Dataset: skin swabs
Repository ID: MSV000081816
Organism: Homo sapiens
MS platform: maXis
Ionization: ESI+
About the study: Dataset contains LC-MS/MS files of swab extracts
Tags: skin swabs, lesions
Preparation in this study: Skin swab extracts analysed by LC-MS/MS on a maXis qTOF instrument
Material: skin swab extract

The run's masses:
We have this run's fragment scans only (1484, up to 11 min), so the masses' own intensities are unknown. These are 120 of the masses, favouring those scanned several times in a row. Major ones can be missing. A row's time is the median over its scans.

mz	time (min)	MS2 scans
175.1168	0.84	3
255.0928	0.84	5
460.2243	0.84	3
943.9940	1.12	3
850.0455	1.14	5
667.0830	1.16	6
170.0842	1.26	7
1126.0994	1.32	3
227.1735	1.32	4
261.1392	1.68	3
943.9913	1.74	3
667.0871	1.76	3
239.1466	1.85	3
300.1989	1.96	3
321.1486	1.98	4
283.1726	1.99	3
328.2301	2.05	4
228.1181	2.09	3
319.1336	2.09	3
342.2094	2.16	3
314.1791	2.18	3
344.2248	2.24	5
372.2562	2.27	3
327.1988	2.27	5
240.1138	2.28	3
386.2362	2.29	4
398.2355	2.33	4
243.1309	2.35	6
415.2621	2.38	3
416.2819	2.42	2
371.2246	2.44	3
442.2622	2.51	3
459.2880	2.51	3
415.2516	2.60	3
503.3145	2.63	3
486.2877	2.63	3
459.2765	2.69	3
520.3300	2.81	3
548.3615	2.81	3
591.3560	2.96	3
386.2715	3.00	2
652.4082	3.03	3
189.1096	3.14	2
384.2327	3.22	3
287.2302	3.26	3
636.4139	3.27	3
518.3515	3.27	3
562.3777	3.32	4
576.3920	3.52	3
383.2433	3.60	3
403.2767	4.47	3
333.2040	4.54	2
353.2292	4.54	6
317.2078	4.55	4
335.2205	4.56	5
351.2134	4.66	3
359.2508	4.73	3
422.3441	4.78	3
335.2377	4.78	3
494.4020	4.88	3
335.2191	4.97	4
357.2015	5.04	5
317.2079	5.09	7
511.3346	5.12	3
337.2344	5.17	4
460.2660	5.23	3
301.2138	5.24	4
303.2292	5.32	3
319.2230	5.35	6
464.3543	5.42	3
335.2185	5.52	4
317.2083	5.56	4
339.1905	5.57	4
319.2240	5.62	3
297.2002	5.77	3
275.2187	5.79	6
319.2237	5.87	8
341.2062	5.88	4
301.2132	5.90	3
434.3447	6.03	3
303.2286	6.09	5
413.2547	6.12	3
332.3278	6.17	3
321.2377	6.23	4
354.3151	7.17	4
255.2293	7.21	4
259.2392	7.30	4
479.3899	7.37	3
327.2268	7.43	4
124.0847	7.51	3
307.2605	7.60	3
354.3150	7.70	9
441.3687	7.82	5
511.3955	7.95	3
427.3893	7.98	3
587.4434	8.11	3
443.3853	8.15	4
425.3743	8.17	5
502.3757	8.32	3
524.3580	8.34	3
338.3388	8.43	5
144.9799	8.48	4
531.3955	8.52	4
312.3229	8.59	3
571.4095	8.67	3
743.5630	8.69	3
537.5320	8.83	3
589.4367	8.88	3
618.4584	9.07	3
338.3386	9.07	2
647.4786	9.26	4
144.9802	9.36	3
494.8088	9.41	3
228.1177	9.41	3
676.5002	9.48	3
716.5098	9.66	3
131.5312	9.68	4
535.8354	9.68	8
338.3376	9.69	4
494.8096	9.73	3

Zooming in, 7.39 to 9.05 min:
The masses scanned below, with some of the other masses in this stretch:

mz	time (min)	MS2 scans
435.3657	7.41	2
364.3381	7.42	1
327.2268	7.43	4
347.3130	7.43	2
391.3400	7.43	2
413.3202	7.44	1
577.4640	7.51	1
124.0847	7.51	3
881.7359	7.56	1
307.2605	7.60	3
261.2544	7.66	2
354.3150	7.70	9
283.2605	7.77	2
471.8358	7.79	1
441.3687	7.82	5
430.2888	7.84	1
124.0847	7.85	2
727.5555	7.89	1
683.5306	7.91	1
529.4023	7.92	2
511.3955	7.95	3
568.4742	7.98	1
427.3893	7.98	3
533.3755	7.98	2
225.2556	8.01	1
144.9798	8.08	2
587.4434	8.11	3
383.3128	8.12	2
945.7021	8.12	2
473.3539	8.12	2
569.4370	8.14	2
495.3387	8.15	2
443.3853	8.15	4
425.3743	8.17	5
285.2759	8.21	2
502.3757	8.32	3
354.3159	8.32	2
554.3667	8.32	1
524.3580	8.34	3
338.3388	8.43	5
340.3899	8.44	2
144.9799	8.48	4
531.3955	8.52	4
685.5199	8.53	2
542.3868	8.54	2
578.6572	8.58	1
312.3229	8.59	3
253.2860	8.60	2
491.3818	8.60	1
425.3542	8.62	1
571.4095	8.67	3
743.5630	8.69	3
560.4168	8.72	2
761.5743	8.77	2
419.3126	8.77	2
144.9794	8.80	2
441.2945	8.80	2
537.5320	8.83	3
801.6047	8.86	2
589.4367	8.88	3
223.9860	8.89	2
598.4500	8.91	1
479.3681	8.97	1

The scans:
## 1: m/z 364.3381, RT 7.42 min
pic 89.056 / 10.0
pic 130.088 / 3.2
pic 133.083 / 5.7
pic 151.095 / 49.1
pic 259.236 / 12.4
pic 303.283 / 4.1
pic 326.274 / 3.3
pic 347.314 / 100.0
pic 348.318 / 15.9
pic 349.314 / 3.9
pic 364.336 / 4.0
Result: Best ion formula, uncertain: C20H46NO4+. Another ion of the same compound would help confirm this. Confidence 0.70.
Peak assignments:
m/z 347.314 C20H43O4+ (loss of NH3)
m/z 151.095 C6H15O4+

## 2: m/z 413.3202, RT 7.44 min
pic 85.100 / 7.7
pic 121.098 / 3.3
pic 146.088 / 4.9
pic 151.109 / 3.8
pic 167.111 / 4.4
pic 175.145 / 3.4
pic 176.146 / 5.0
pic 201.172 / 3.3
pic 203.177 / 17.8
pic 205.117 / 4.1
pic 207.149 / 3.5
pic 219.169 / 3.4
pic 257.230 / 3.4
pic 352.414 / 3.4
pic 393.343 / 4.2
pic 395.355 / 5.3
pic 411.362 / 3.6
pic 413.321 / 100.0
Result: Best ion formula, uncertain: C22H46NaO5+. Another ion of the same compound would help confirm this.

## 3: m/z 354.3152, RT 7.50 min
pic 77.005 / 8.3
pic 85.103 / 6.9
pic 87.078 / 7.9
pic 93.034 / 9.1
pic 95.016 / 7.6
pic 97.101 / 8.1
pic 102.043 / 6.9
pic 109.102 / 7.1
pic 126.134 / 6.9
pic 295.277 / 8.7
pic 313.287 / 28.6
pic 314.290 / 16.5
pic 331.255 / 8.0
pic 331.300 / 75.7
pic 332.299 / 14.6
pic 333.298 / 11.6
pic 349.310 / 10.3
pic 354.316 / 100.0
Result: Small ions: 109.102 C8H13+, 97.101 C7H13+, 85.103 C6H13+. No confident formula. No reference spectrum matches.

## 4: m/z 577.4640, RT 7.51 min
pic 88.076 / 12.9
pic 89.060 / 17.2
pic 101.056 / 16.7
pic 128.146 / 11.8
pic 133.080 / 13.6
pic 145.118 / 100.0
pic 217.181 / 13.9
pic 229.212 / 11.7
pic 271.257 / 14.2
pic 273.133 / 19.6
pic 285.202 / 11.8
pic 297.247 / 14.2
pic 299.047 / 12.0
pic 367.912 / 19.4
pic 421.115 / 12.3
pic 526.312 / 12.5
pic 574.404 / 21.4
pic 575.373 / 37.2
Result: Small ions: 89.060 C4H9O2+, 88.076 C4H10NO+. Commonly read as 89.060 (polyethylene glycol unit), though other structures fit. No confident formula. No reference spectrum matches.

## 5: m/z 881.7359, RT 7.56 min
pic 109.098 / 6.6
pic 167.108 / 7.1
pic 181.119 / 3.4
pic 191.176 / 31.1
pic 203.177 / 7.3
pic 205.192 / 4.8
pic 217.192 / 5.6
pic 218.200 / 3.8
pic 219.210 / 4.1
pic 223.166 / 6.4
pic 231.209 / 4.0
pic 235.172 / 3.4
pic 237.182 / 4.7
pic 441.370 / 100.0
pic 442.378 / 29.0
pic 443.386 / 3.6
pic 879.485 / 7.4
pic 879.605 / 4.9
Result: Best ion formula, uncertain: C60H97O4+. Confidence 0.88.
Peak assignments:
m/z 441.370 C30H49O2+
m/z 237.182 C15H25O2+
m/z 219.210 C16H27+
m/z 203.177 C15H23+
m/z 167.108 C10H15O2+

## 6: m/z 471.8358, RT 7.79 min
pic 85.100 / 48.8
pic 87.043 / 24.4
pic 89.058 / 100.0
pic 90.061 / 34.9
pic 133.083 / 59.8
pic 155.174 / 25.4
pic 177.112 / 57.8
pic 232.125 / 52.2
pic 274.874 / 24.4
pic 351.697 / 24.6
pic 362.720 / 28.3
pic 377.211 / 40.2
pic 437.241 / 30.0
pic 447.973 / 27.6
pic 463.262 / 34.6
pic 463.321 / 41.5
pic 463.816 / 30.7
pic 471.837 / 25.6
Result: Small ions: 89.058 C4H9O2+, 87.043 C4H7O2+, 85.100 C6H13+. Commonly read as 89.058 (polyethylene glycol unit), though other structures fit. No confident formula. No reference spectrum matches.

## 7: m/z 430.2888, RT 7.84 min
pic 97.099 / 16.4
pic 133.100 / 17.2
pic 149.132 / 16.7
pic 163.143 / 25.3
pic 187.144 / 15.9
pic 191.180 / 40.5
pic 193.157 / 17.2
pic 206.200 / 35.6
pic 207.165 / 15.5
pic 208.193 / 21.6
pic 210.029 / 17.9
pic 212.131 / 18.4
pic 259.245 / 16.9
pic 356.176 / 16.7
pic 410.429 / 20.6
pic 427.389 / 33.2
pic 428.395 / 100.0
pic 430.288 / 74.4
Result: No confident formula. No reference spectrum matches.

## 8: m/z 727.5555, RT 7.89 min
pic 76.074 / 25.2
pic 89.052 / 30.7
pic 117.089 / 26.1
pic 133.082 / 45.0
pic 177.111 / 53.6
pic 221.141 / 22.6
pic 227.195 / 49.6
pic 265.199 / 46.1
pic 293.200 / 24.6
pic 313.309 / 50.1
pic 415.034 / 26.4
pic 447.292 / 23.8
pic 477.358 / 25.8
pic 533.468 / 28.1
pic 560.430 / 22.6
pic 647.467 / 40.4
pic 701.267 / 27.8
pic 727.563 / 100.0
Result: Best ion formula, uncertain: C38H79O12+. This scan alone may not settle the call. Much of the strong signal is not assigned to this ion.

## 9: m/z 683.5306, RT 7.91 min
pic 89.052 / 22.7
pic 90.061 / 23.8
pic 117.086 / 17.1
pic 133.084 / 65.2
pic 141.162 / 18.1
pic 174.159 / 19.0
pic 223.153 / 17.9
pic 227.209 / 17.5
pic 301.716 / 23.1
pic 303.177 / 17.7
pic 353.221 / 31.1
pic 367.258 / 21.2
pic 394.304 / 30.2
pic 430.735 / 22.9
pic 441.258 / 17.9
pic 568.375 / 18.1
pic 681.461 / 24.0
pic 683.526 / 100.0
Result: Best ion formula, uncertain: C36H75O11+. This scan alone may not settle the call. Much of the strong signal is not assigned to this ion.

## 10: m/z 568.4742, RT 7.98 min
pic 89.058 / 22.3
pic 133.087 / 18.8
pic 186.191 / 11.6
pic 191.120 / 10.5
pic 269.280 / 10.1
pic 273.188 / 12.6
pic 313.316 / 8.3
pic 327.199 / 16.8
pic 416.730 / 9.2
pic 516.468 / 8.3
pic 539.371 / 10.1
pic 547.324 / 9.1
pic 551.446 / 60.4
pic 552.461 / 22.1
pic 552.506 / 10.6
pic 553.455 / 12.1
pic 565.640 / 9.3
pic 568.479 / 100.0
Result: Mass differences fit NH3 to 551.446. Small ions: 89.058 C4H9O2+. Commonly read as 89.058 (polyethylene glycol unit), though other structures fit. No confident formula. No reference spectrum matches.

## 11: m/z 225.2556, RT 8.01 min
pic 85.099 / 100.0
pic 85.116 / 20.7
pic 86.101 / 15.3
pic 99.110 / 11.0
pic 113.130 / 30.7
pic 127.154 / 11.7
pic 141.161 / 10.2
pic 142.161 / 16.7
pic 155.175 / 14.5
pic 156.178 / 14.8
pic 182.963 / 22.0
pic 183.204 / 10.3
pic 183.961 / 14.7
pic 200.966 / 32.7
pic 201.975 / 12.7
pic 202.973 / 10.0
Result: Best ion formula, uncertain: C16H33+. This scan alone may not settle the call. Much of the strong signal is not assigned to this ion.

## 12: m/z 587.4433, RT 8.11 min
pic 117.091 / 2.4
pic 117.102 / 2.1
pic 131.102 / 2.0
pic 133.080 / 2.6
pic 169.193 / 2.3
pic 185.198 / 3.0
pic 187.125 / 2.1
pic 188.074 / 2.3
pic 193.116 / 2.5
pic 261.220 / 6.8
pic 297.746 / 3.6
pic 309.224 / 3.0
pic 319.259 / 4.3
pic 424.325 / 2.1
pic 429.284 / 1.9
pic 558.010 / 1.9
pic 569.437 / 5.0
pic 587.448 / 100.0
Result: Mass differences fit H2O to 569.437. Small ions: 169.193 C12H25+, 117.102 C5H13N2O+. No confident formula. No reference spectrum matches.

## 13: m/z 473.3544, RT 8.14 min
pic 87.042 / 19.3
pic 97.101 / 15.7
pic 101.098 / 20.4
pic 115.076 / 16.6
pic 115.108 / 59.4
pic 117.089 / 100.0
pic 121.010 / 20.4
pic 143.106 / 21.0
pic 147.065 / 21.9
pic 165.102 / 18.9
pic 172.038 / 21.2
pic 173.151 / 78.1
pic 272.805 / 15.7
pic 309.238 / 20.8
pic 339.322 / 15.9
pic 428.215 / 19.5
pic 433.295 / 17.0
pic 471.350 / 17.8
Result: Small ions: 97.101 C7H13+, 87.042 C4H7O2+. No confident formula. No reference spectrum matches.

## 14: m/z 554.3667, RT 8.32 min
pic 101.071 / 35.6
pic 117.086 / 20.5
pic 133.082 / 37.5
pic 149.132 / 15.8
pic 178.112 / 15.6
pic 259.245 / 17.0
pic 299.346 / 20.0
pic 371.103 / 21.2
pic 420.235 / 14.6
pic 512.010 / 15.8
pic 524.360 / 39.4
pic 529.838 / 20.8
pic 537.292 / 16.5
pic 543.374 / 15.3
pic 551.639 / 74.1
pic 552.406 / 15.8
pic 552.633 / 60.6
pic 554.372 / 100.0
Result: Mass differences fit CH2O to 524.360. Small ions: 101.071 C4H9N2O+. No confident formula. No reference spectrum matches.

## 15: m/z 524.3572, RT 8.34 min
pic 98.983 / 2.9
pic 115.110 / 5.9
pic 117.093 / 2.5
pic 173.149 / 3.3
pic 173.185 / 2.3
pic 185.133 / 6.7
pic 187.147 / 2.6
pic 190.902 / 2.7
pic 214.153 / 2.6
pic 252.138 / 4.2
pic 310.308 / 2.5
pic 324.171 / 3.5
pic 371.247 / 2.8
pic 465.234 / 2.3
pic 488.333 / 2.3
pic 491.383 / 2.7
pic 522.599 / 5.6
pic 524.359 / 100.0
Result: Mass differences fit 2 H2O to 488.333. Small ions: 117.093 C6H13O2+. No confident formula. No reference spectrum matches.

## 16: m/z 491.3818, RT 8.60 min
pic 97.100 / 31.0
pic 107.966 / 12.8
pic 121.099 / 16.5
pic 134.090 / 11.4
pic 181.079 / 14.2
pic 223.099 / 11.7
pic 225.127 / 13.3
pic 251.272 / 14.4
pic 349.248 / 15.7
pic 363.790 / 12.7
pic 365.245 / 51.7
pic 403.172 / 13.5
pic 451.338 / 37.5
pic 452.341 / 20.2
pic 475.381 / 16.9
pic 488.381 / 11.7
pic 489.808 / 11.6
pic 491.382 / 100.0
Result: Small ions: 97.100 C7H13+. No confident formula. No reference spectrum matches.

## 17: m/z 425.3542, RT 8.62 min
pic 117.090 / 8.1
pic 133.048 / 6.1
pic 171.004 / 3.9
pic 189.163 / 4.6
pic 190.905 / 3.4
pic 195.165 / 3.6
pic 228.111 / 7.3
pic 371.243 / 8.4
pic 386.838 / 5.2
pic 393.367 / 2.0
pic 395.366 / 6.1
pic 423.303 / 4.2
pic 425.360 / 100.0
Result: Best ion formula, uncertain: C24H50NaO4+. Another ion of the same compound would help confirm this.

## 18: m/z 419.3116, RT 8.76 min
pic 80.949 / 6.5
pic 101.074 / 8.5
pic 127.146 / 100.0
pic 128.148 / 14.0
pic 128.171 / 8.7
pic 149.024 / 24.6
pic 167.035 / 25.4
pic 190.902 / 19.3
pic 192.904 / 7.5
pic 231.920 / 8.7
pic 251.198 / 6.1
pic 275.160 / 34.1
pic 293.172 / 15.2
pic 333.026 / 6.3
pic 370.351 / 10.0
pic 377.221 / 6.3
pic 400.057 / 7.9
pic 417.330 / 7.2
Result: Likely Diisononyl phthalate, CC(C)CCCCCCOC(=O)c1ccccc1C(=O)OCCCCCCC(C)C or a close isomer (C26H42O4, [M+H]+). Confidence 0.70. Class: Benzene and substituted derivatives. This scan alone may not settle the call.
Peak assignments:
m/z 293.172 C17H25O4+ (loss of C9H18)
m/z 251.198 C16H27O2+ (loss of C10H16O2)
m/z 167.035 C8H7O4+
m/z 149.024 C8H5O3+
m/z 127.146 C9H19+
Possible structures for C26H42O4 [M+H]+ (probability):
Diisononyl phthalate, CC(C)CCCCCCOC(=O)c1ccccc1C(=O)OCCCCCCC(C)C 0.35
Bis(3,5,5-trimethylhexyl) phthalate, CC(CCOC(=O)c1ccccc1C(=O)OCCC(C)CC(C)(C)C)CC(C)(C)C 0.12
bis(3,3-dimethylheptan-2-yl) benzene-1,2-dicarboxylate, CCCCC(C)(C)C(C)OC(=O)c1ccccc1C(=O)OC(C)C(C)(C)CCCC 0.06
bis(4,5,5-trimethylhexyl) benzene-1,2-dicarboxylate, CC(CCCOC(=O)c1ccccc1C(=O)OCCCC(C)C(C)(C)C)C(C)(C)C 0.04
bis(4,6-dimethylheptyl) benzene-1,2-dicarboxylate, CC(C)CC(C)CCCOC(=O)c1ccccc1C(=O)OCCCC(C)CC(C)C 0.03
something else 0.40

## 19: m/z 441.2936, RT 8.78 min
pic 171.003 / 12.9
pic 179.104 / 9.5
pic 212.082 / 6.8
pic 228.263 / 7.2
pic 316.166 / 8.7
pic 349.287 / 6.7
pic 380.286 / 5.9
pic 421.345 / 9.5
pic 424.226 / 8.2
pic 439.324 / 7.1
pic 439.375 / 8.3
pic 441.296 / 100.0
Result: Appears at about the same time as scan 18, and together they fit one molecule, C26H42O4, as [M+H]+ there and [M+Na]+ here. That would make the ion C26H42NaO4+.

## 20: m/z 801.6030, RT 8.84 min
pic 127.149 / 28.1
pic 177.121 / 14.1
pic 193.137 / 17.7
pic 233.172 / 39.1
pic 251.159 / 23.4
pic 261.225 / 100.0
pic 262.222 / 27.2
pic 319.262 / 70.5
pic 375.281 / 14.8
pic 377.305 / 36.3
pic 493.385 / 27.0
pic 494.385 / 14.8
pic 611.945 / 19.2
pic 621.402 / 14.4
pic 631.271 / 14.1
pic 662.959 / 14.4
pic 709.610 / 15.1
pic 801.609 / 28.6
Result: Small ions: 127.149 C9H19+. No confident formula. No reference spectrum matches.

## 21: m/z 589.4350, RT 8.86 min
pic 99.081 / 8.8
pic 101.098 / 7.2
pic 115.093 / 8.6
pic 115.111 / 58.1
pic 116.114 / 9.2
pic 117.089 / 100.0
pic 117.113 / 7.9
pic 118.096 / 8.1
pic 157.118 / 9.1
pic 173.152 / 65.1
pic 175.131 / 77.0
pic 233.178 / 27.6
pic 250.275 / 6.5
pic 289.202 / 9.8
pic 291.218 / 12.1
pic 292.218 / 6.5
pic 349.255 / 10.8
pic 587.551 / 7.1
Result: Small ions: 118.096 C4H12N3O+, 117.113 C4H13N4+. No confident formula. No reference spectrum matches.

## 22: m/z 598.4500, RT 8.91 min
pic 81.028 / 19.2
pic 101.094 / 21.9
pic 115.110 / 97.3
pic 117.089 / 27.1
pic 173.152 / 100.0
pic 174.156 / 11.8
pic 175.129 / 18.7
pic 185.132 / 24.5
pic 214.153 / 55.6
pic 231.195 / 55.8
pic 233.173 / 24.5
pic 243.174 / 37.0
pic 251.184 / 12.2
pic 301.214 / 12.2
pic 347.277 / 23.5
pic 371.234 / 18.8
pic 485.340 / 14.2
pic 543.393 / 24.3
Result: Best ion formula, uncertain: C30H64NO10+. This scan alone may not settle the call. Confidence 0.73.
Peak assignments:
m/z 347.277 C19H39O5+
m/z 301.214 C20H29O2+
m/z 251.184 C12H27O5+
m/z 243.174 C17H23O+
m/z 233.173 C12H25O4+
m/z 231.195 C13H27O3+
m/z 185.132 C14H17+
m/z 173.152 C10H21O2+
m/z 115.110 C7H15O+

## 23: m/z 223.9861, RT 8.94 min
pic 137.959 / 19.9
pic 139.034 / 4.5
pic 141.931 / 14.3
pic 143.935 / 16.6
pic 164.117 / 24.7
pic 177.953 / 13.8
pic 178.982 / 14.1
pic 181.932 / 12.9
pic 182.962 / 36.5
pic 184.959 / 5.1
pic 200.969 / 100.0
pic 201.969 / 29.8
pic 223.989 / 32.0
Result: Likely inorganic or metal-containing ion. This scan alone may not settle the call. Confidence 0.74.

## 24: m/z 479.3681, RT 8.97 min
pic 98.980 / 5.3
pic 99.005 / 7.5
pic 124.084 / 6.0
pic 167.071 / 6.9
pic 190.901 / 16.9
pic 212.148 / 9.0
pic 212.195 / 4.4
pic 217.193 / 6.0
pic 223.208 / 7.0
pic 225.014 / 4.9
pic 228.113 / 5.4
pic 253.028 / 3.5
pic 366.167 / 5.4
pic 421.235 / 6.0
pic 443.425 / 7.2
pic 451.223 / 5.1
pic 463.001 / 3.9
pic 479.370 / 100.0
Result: Best ion formula, uncertain: C27H52NaO5+. Another ion of the same compound would help confirm this.

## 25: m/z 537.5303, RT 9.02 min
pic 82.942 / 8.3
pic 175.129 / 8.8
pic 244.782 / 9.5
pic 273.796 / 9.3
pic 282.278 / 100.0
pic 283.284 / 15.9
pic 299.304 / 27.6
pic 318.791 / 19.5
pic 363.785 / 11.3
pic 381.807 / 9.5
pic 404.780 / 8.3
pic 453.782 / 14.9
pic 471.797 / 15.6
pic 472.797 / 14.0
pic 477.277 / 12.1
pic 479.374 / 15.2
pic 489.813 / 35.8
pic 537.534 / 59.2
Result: Best ion formula, uncertain: C34H69N2O2+. This scan alone may not settle the call.

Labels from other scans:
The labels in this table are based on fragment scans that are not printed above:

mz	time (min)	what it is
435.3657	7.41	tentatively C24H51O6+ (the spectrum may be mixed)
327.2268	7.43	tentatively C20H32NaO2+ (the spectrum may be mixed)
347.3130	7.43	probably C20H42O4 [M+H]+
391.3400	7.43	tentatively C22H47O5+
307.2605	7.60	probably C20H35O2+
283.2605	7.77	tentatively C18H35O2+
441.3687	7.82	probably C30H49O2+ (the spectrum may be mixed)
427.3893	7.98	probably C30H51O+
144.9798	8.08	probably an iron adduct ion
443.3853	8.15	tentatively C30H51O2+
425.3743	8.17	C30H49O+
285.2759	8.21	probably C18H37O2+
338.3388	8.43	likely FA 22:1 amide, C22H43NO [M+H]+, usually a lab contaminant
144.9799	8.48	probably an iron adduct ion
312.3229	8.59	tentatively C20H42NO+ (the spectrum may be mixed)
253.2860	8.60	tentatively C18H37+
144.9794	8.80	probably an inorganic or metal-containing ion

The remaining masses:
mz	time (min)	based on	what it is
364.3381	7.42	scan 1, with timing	probably [M+NH4]+ of the molecule that gives 347.3130 (C20H42O4)
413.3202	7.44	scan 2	tentatively C22H46NaO5+
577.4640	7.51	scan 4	unlabelled
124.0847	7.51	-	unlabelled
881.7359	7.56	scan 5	tentatively C60H97O4+
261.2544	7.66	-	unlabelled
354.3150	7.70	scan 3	unlabelled
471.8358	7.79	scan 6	unlabelled
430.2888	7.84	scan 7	unlabelled
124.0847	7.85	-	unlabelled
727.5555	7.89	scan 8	tentatively C38H79O12+ (the spectrum may be mixed)
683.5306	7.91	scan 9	tentatively C36H75O11+ (the spectrum may be mixed)
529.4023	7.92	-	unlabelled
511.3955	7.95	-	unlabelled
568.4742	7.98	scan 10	unlabelled
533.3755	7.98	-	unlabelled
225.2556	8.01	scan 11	tentatively C16H33+ (the spectrum may be mixed)
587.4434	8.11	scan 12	unlabelled
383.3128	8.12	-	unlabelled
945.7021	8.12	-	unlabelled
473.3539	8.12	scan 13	unlabelled
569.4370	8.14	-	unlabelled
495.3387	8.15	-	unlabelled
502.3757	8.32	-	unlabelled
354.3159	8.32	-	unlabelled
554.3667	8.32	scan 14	unlabelled
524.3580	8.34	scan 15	unlabelled
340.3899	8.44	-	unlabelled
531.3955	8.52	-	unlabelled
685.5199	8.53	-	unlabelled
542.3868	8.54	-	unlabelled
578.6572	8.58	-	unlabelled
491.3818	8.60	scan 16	unlabelled
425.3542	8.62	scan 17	tentatively C24H50NaO4+
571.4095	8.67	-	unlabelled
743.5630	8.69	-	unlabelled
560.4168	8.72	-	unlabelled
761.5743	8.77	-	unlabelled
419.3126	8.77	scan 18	likely Diisononyl phthalate or an isomer, C26H42O4 [M+H]+, usually a lab contaminant
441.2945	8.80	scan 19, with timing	probably [M+Na]+ of the molecule that gives 419.3126 (likely Diisononyl phthalate or an isomer), usually a lab contaminant
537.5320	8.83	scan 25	tentatively C34H69N2O2+
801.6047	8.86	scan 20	unlabelled
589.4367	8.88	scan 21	unlabelled
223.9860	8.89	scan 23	probably an inorganic or metal-containing ion
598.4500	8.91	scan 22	tentatively C30H64NO10+
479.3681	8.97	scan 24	tentatively C27H52NaO5+

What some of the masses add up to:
- At 7.43 min, 2 masses probably come from one molecule, C20H42O4: 347.3130 [M+H]+ and 364.3381 [M+NH4]+.
- At 8.77 min, 2 masses probably come from one molecule, likely Diisononyl phthalate or an isomer (C26H42O4), usually a lab contaminant: 419.3126 [M+H]+ and 441.2945 [M+Na]+.